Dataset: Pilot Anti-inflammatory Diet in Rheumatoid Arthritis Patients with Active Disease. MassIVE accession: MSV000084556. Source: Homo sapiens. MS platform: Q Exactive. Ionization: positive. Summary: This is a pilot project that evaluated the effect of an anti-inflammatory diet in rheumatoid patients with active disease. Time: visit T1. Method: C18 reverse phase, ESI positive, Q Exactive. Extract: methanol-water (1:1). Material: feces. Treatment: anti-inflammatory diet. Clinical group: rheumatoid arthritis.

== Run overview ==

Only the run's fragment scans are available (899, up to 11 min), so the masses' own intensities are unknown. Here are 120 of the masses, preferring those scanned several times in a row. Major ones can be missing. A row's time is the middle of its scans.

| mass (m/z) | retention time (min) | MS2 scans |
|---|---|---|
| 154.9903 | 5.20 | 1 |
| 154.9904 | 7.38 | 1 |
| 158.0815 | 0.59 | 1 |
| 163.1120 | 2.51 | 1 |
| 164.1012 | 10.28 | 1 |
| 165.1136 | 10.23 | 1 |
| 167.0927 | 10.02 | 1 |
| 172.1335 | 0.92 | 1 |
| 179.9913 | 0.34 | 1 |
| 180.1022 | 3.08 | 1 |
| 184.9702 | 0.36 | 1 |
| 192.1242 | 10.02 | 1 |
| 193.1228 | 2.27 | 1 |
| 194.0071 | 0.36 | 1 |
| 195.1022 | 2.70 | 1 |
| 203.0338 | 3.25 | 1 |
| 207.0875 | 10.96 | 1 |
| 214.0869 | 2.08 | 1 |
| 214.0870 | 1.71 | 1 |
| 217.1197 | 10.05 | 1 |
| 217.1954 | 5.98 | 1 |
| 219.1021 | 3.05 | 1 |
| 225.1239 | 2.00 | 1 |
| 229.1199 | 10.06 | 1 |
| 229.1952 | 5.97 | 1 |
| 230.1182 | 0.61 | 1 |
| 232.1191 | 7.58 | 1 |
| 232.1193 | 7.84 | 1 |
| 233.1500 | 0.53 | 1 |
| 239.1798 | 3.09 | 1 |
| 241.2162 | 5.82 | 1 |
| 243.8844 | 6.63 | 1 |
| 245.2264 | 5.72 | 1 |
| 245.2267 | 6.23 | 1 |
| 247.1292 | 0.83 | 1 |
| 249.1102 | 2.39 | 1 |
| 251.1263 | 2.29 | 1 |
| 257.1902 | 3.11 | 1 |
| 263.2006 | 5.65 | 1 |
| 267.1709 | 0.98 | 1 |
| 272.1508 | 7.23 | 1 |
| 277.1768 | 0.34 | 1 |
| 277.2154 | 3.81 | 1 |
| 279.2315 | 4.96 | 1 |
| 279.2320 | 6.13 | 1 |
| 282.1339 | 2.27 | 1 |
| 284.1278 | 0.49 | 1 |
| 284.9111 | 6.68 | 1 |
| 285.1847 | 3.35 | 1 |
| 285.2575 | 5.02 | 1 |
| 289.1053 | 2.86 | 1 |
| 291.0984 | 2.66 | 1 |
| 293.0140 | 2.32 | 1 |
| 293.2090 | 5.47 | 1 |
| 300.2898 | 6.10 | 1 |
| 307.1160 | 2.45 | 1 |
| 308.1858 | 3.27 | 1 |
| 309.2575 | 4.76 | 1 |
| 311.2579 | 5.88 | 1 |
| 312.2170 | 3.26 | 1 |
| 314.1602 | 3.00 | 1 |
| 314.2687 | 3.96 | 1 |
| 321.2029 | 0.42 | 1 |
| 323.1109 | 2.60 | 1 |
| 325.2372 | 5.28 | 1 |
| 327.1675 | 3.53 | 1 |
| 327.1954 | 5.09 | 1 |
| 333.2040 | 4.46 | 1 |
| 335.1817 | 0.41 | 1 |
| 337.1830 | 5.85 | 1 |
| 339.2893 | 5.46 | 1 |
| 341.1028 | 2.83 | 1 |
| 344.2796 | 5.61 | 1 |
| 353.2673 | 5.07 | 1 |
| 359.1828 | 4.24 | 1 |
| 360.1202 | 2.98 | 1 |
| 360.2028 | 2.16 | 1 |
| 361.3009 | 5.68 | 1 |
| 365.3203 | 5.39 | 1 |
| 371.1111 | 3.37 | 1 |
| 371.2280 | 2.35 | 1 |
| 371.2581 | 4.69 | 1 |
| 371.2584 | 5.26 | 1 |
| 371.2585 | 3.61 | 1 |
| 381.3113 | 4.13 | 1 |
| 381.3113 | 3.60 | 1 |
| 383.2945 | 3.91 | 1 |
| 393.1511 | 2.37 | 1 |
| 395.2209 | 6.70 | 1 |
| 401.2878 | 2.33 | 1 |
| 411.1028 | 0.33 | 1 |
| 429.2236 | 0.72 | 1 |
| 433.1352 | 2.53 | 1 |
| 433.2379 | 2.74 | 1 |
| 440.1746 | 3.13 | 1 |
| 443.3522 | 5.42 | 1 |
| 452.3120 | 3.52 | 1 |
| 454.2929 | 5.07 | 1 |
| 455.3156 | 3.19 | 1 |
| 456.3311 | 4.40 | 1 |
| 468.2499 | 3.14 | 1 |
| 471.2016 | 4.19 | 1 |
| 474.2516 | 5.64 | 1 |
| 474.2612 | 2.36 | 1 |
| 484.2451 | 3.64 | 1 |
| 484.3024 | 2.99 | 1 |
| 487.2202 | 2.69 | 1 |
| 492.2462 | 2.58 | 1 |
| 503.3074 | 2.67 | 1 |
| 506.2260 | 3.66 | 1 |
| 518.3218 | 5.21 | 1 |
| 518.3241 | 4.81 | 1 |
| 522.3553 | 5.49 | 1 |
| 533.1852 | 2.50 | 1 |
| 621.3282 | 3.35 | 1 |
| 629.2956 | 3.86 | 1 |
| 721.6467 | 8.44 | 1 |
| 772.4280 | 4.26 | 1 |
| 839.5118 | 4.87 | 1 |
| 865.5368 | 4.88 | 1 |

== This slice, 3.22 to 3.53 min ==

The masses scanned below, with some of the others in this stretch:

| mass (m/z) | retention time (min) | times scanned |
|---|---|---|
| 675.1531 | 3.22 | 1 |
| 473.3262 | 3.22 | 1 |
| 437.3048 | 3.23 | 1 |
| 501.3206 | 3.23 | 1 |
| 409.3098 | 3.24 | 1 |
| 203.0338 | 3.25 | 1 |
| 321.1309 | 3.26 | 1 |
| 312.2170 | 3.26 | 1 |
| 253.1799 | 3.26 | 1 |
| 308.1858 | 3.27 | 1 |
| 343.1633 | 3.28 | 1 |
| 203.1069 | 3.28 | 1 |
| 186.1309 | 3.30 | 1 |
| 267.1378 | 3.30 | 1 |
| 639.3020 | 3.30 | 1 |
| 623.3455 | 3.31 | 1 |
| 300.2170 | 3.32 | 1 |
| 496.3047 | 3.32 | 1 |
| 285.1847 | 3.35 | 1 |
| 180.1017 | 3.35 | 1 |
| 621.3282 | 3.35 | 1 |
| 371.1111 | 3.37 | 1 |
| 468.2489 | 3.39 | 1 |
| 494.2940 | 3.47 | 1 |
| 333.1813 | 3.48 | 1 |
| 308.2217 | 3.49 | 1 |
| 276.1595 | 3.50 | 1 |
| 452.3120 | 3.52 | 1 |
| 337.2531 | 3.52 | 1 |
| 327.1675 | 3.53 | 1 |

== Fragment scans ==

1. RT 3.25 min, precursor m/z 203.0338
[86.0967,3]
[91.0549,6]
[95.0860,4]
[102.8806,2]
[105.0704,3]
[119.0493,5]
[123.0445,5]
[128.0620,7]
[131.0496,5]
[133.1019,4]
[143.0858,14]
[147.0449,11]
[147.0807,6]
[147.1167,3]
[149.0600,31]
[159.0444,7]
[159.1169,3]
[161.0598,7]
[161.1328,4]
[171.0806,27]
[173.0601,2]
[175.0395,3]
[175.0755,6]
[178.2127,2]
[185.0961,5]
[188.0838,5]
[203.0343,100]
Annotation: Precursor loses CO2 to 159.0444. Low-mass fragments fit 123.0445 C7H7O2+, 91.0549 C7H7+.

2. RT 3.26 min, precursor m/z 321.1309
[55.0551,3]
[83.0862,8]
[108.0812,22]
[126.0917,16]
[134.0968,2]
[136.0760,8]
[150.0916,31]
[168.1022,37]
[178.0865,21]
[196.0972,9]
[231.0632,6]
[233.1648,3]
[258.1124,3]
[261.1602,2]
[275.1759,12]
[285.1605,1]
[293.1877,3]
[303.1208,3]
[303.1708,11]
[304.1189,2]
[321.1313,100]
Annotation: Low-mass fragments fit 150.0916 C9H12NO+, 136.0760 C8H10NO+, 126.0917 C7H12NO+, 108.0812 C7H10N+, 83.0862 C6H11+, 55.0551 C4H7+.

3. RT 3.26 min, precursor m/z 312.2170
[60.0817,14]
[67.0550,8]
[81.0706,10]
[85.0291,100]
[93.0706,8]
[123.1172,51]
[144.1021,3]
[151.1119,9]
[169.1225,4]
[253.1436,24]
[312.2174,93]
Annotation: Level 3: CAR 10:2 | C17H29NO4 | [M+H]+.
Peak assignments:
  312.2174: precursor
  253.1436: C14H21O4+ loss of C3H9N
  169.1225: C10H17O2+
  151.1119: C10H15O+
  123.1172: C9H15+
  93.0706: C7H9+
  85.0291: C4H5O2+
  81.0706: C6H9+
  67.0550: C5H7+
  60.0817: C3H10N+

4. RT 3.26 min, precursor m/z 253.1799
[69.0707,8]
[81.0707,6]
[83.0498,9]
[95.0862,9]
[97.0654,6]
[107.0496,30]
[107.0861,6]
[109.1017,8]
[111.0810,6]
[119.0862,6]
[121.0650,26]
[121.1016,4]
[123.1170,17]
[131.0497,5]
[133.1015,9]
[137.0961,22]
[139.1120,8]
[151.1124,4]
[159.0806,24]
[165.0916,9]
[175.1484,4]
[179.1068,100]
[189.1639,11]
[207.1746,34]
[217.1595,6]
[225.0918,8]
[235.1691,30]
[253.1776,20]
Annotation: Ion C15H25O3+, likely [M+H]+ of C15H24O3; structure open. Estimated probability 0.92.
Peak assignments:
  235.1691: C15H23O2+ loss of H2O
  217.1595: C15H21O+ loss of 2 H2O
  207.1746: C14H23O+ loss of CH2O2
  189.1639: C14H21+ loss of CH2O2 + H2O
  179.1068: C11H15O2+ loss of C4H10O
  175.1484: C13H19+ loss of C2H6O3
  165.0916: C10H13O2+ loss of C5H12O
  151.1124: C10H15O+
  139.1120: C9H15O+
  137.0961: C9H13O+
  133.1015: C10H13+
  131.0497: C9H7O+
  123.1170: C9H15+
  121.1016: C9H13+
  121.0650: C8H9O+
  119.0862: C9H11+
  111.0810: C7H11O+
  109.1017: C8H13+
  107.0861: C8H11+
  107.0496: C7H7O+
  97.0654: C6H9O+
  95.0862: C7H11+
  83.0498: C5H7O+
  81.0707: C6H9+
  69.0707: C5H9+

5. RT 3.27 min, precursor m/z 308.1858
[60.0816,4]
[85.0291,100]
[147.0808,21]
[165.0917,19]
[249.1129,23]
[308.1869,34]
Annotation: The ion is C17H26NO4+. Estimated probability 1.00.
Peak assignments:
  308.1869: precursor
  249.1129: C14H17O4+ loss of C3H9N
  165.0917: C10H13O2+
  147.0808: C10H11O+
  85.0291: C4H5O2+
  60.0816: C3H10N+

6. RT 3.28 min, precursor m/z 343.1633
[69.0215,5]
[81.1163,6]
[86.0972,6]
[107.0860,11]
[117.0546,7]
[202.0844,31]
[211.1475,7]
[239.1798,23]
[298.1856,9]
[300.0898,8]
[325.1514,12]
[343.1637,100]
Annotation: Ion formula probably C17H24N2NaO4+.

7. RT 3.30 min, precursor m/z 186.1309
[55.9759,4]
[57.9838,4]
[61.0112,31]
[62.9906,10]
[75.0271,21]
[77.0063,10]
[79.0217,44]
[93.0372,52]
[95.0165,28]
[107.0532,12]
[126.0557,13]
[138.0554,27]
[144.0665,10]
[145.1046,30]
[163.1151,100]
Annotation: Not annotated.

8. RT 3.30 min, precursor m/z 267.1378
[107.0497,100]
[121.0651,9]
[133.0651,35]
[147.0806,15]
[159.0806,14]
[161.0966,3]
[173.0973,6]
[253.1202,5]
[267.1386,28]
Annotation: Ion C18H19O2+, likely [M+H]+ of C18H18O2; structure open. Estimated probability 0.78.
Peak assignments:
  267.1386: precursor
  173.0973: C12H13O+ loss of C6H6O
  159.0806: C11H11O+
  147.0806: C10H11O+
  133.0651: C9H9O+
  121.0651: C8H9O+
  107.0497: C7H7O+
Structure candidates for C18H18O2 [M+H]+, most likely first:
  4b,5,6,10b,11,12-hexahydrochrysene-2,8-diol, Oc1ccc2c(c1)CCC1c3ccc(O)cc3CCC21 (0.08)
  Oc1ccc2c(c1)CCC1(C2)Cc2ccc(O)cc2C1 (0.05)
  Oc1ccc2c(c1)CC1(CC2)Cc2ccc(O)cc2C1 (0.04)
  something else (0.83)

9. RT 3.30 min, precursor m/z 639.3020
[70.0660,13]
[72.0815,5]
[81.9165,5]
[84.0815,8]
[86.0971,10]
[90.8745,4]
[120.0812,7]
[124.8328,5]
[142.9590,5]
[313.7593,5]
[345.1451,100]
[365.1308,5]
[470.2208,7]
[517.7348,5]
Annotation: Low-mass fragments fit 120.0812 C8H10N+, 86.0971 C5H12N+, 84.0815 C5H10N+, 72.0815 C4H10N+, 70.0660 C4H8N+.

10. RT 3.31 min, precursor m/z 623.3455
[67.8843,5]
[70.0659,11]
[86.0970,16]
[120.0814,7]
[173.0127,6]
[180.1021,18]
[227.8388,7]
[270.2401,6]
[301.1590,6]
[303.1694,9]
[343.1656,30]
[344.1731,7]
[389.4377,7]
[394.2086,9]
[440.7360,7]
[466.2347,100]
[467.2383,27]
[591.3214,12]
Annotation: Ion formula probably C34H47N4O7+. Estimated probability 0.66.
Peak assignments:
  591.3214: C33H43N4O6+ loss of CH4O
  466.2347: C26H32N3O5+
  344.1731: C16H26NO7+
  343.1656: C19H23N2O4+
  301.1590: C22H21O+
  180.1021: C10H14NO2+
  120.0814: C8H10N+
  86.0970: C5H12N+
  70.0659: C4H8N+

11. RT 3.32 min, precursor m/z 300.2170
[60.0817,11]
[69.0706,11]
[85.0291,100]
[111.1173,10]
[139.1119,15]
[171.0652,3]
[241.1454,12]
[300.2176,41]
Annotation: CAR 9:1, C16H29NO4, [M+H]+; acylcarnitine by its class-specific fragments.
Peak assignments:
  300.2176: precursor
  241.1454: C13H21O4+ loss of C3H9N
  139.1119: C9H15O+
  111.1173: C8H15+
  85.0291: C4H5O2+
  69.0706: C5H9+
  60.0817: C3H10N+

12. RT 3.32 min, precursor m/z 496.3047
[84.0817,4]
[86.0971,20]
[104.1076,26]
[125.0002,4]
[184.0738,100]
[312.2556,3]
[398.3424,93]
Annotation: Likely the lipid PC 15:0 (C23H46NO8P, [M+H]+). A better scan would help confirm this. Estimated probability 0.76.
Peak assignments:
  184.0738: C5H15NO4P+
  125.0002: C2H6O4P+
  104.1076: C5H14NO+
  86.0971: C5H12N+

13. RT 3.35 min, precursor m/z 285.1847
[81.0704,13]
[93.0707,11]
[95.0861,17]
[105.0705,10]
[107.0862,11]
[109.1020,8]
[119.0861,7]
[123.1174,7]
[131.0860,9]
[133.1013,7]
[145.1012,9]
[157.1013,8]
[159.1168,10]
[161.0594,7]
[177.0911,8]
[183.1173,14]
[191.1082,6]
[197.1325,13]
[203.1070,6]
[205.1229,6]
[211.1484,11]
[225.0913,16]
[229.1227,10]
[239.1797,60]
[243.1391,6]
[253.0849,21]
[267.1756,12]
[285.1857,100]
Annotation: The ion is C19H25O2+. Estimated probability 1.00.
Peak assignments:
  285.1857: precursor
  267.1756: C19H23O+ loss of H2O
  243.1391: C16H19O2+ loss of C3H6
  239.1797: C18H23+ loss of CH2O2
  229.1227: C15H17O2+ loss of C4H8
  211.1484: C16H19+ loss of C3H6O2
  205.1229: C13H17O2+ loss of C6H8
  203.1070: C13H15O2+ loss of C6H10
  197.1325: C15H17+ loss of C4H8O2
  191.1082: C12H15O2+ loss of C7H10
  183.1173: C14H15+
  177.0911: C11H13O2+
  161.0594: C10H9O2+
  159.1168: C12H15+
  157.1013: C12H13+
  145.1012: C11H13+
  133.1013: C10H13+
  131.0860: C10H11+
  123.1174: C9H15+
  119.0861: C9H11+
  109.1020: C8H13+
  107.0862: C8H11+
  105.0705: C8H9+
  95.0861: C7H11+
  93.0707: C7H9+
  81.0704: C6H9+

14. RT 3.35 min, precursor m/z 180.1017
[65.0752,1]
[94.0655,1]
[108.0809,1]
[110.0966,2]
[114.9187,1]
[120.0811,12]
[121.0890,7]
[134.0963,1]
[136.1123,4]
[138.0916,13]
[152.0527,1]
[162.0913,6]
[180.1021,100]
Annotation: The ion is C10H14NO2+. Estimated probability 0.99.
Peak assignments:
  180.1021: precursor
  162.0913: C10H12NO+ loss of H2O
  138.0916: C8H12NO+ loss of C2H2O
  136.1123: C9H14N+ loss of CO2
  134.0963: C9H12N+ loss of CH2O2
  121.0890: C8H11N+•
  120.0811: C8H10N+ loss of C2H4O2
  110.0966: C7H12N+ loss of C3H2O2
  108.0809: C7H10N+ loss of C3H4O2
  94.0655: C6H8N+ loss of C4H6O2

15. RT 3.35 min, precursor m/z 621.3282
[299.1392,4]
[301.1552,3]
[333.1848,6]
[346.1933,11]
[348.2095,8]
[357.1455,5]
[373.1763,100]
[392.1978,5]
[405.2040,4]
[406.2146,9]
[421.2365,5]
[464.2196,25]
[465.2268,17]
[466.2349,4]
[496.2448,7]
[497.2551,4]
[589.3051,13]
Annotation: Ion formula probably C34H45N4O7+. Estimated probability 0.74.
Peak assignments:
  589.3051: C33H41N4O6+ loss of CH4O
  497.2551: C29H37O7+
  496.2448: C27H34N3O6+
  466.2349: C26H32N3O5+
  465.2268: C26H31N3O5+•
  464.2196: C26H30N3O5+
  421.2365: C22H33N2O6+
  406.2146: C24H28N3O3+
  392.1978: C23H26N3O3+
  373.1763: C20H25N2O5+
  357.1455: C19H21N2O5+
  346.1933: C22H24N3O+
  299.1392: C17H19N2O3+

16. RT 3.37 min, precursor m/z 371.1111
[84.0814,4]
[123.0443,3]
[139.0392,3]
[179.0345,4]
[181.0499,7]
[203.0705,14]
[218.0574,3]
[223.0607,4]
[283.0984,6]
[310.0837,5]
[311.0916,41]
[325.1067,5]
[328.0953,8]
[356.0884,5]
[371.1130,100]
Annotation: Precursor loses CH2O2 to 325.1067, C2H4O2 to 311.0916. Low-mass fragments fit 139.0392 C7H7O3+, 123.0443 C7H7O2+, 84.0814 C5H10N+.

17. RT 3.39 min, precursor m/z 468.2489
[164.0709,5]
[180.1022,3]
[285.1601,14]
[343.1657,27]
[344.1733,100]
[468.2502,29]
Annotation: Tentative formulas, best first: C26H34N3O5+ 0.62. If right, neutral C26H33N3O5, [M+H]+. Under C26H34N3O5+: assigned ions: 343.1657 C19H23N2O4+, 285.1601 C17H21N2O2+, 164.0709 C9H10NO2+.

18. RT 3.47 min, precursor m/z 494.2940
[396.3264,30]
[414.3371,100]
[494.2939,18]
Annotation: Ion formula probably C27H44NO5S+. Estimated probability 0.74.
Peak assignments:
  494.2939: precursor
  414.3371: C27H44NO2+ loss of SO3
  396.3264: C27H42NO+ loss of H2O4S

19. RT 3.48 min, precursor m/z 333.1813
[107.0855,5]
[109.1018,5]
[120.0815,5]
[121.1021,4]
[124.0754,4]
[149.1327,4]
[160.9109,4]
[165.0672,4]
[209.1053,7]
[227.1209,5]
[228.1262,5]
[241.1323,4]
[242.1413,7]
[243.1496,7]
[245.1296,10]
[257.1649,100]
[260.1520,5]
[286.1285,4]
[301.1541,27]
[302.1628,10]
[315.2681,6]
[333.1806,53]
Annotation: Ion C18H25N2O4+, likely [M+H]+ of C18H24N2O4; structure open. Estimated probability 0.94.
Peak assignments:
  333.1806: precursor
  257.1649: C16H21N2O+ loss of C2H4O3
  245.1296: C14H17N2O2+ loss of C4H8O2
  243.1496: C15H19N2O+ loss of C3H6O3
  121.1021: C9H13+
  120.0815: C8H10N+
  109.1018: C8H13+
  107.0855: C8H11+

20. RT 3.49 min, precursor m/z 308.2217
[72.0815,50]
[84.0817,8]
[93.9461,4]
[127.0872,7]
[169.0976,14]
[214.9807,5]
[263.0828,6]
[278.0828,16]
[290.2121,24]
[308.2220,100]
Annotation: Ion formula probably C18H30NO3+. Estimated probability 0.86.
Peak assignments:
  308.2220: precursor
  290.2121: C18H28NO2+ loss of H2O
  84.0817: C5H10N+
  72.0815: C4H10N+

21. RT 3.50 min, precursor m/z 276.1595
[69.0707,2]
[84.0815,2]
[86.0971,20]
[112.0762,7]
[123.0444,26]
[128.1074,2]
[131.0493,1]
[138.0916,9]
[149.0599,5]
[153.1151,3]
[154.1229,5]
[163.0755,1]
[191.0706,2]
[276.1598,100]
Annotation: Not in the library, but it fragments like Piperanine (O=C(C=CCCc1ccc2c(c1)OCO2)N1CCCCC1) offset by -12.0000 = -C. That gives C16H21NO3 ([M+H]+). The scaffold is a hypothesis.
Peak assignments:
  276.1598: precursor
  191.0706: C11H11O3+ loss of C5H11N
  163.0755: C10H11O2+
  154.1229: C9H16NO+
  149.0599: C9H9O2+
  138.0916: C8H12NO+
  131.0493: C9H7O+
  128.1074: C7H14NO+
  123.0444: C7H7O2+
  112.0762: C6H10NO+
  86.0971: C5H12N+
  84.0815: C5H10N+
  69.0707: C5H9+

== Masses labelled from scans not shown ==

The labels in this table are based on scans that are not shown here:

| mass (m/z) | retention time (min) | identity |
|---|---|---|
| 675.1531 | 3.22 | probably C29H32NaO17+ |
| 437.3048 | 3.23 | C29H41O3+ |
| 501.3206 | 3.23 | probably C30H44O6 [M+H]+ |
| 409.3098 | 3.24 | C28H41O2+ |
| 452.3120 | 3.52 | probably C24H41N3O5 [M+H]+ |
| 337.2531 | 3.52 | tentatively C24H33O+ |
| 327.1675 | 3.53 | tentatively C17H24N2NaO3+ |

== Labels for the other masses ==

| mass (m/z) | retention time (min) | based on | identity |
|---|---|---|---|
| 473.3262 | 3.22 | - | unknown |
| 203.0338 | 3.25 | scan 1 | unknown |
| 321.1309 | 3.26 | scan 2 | unknown |
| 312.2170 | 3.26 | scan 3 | CAR 10:2, C17H29NO4 [M+H]+ |
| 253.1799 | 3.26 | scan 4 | probably C15H24O3 [M+H]+ |
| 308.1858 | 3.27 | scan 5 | C17H26NO4+ |
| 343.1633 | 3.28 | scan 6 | tentatively C17H24N2NaO4+ |
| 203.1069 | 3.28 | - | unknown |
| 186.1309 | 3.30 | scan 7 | unknown |
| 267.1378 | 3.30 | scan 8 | probably C18H18O2 [M+H]+ |
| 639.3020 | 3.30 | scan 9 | unknown |
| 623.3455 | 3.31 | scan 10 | tentatively C34H47N4O7+ |
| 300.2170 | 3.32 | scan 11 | CAR 9:1, C16H29NO4 [M+H]+ |
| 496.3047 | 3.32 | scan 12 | likely PC 15:0, C23H46NO8P [M+H]+ |
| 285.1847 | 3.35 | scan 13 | C19H25O2+ |
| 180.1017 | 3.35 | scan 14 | C10H14NO2+ |
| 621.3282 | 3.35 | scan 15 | tentatively C34H45N4O7+ |
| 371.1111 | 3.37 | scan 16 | unknown |
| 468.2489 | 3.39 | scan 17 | unknown |
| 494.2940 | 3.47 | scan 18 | tentatively C27H44NO5S+ |
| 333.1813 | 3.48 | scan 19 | probably C18H24N2O4 [M+H]+ |
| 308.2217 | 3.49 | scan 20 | tentatively C18H30NO3+ |
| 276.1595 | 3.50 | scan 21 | probably C16H21NO3 [M+H]+ |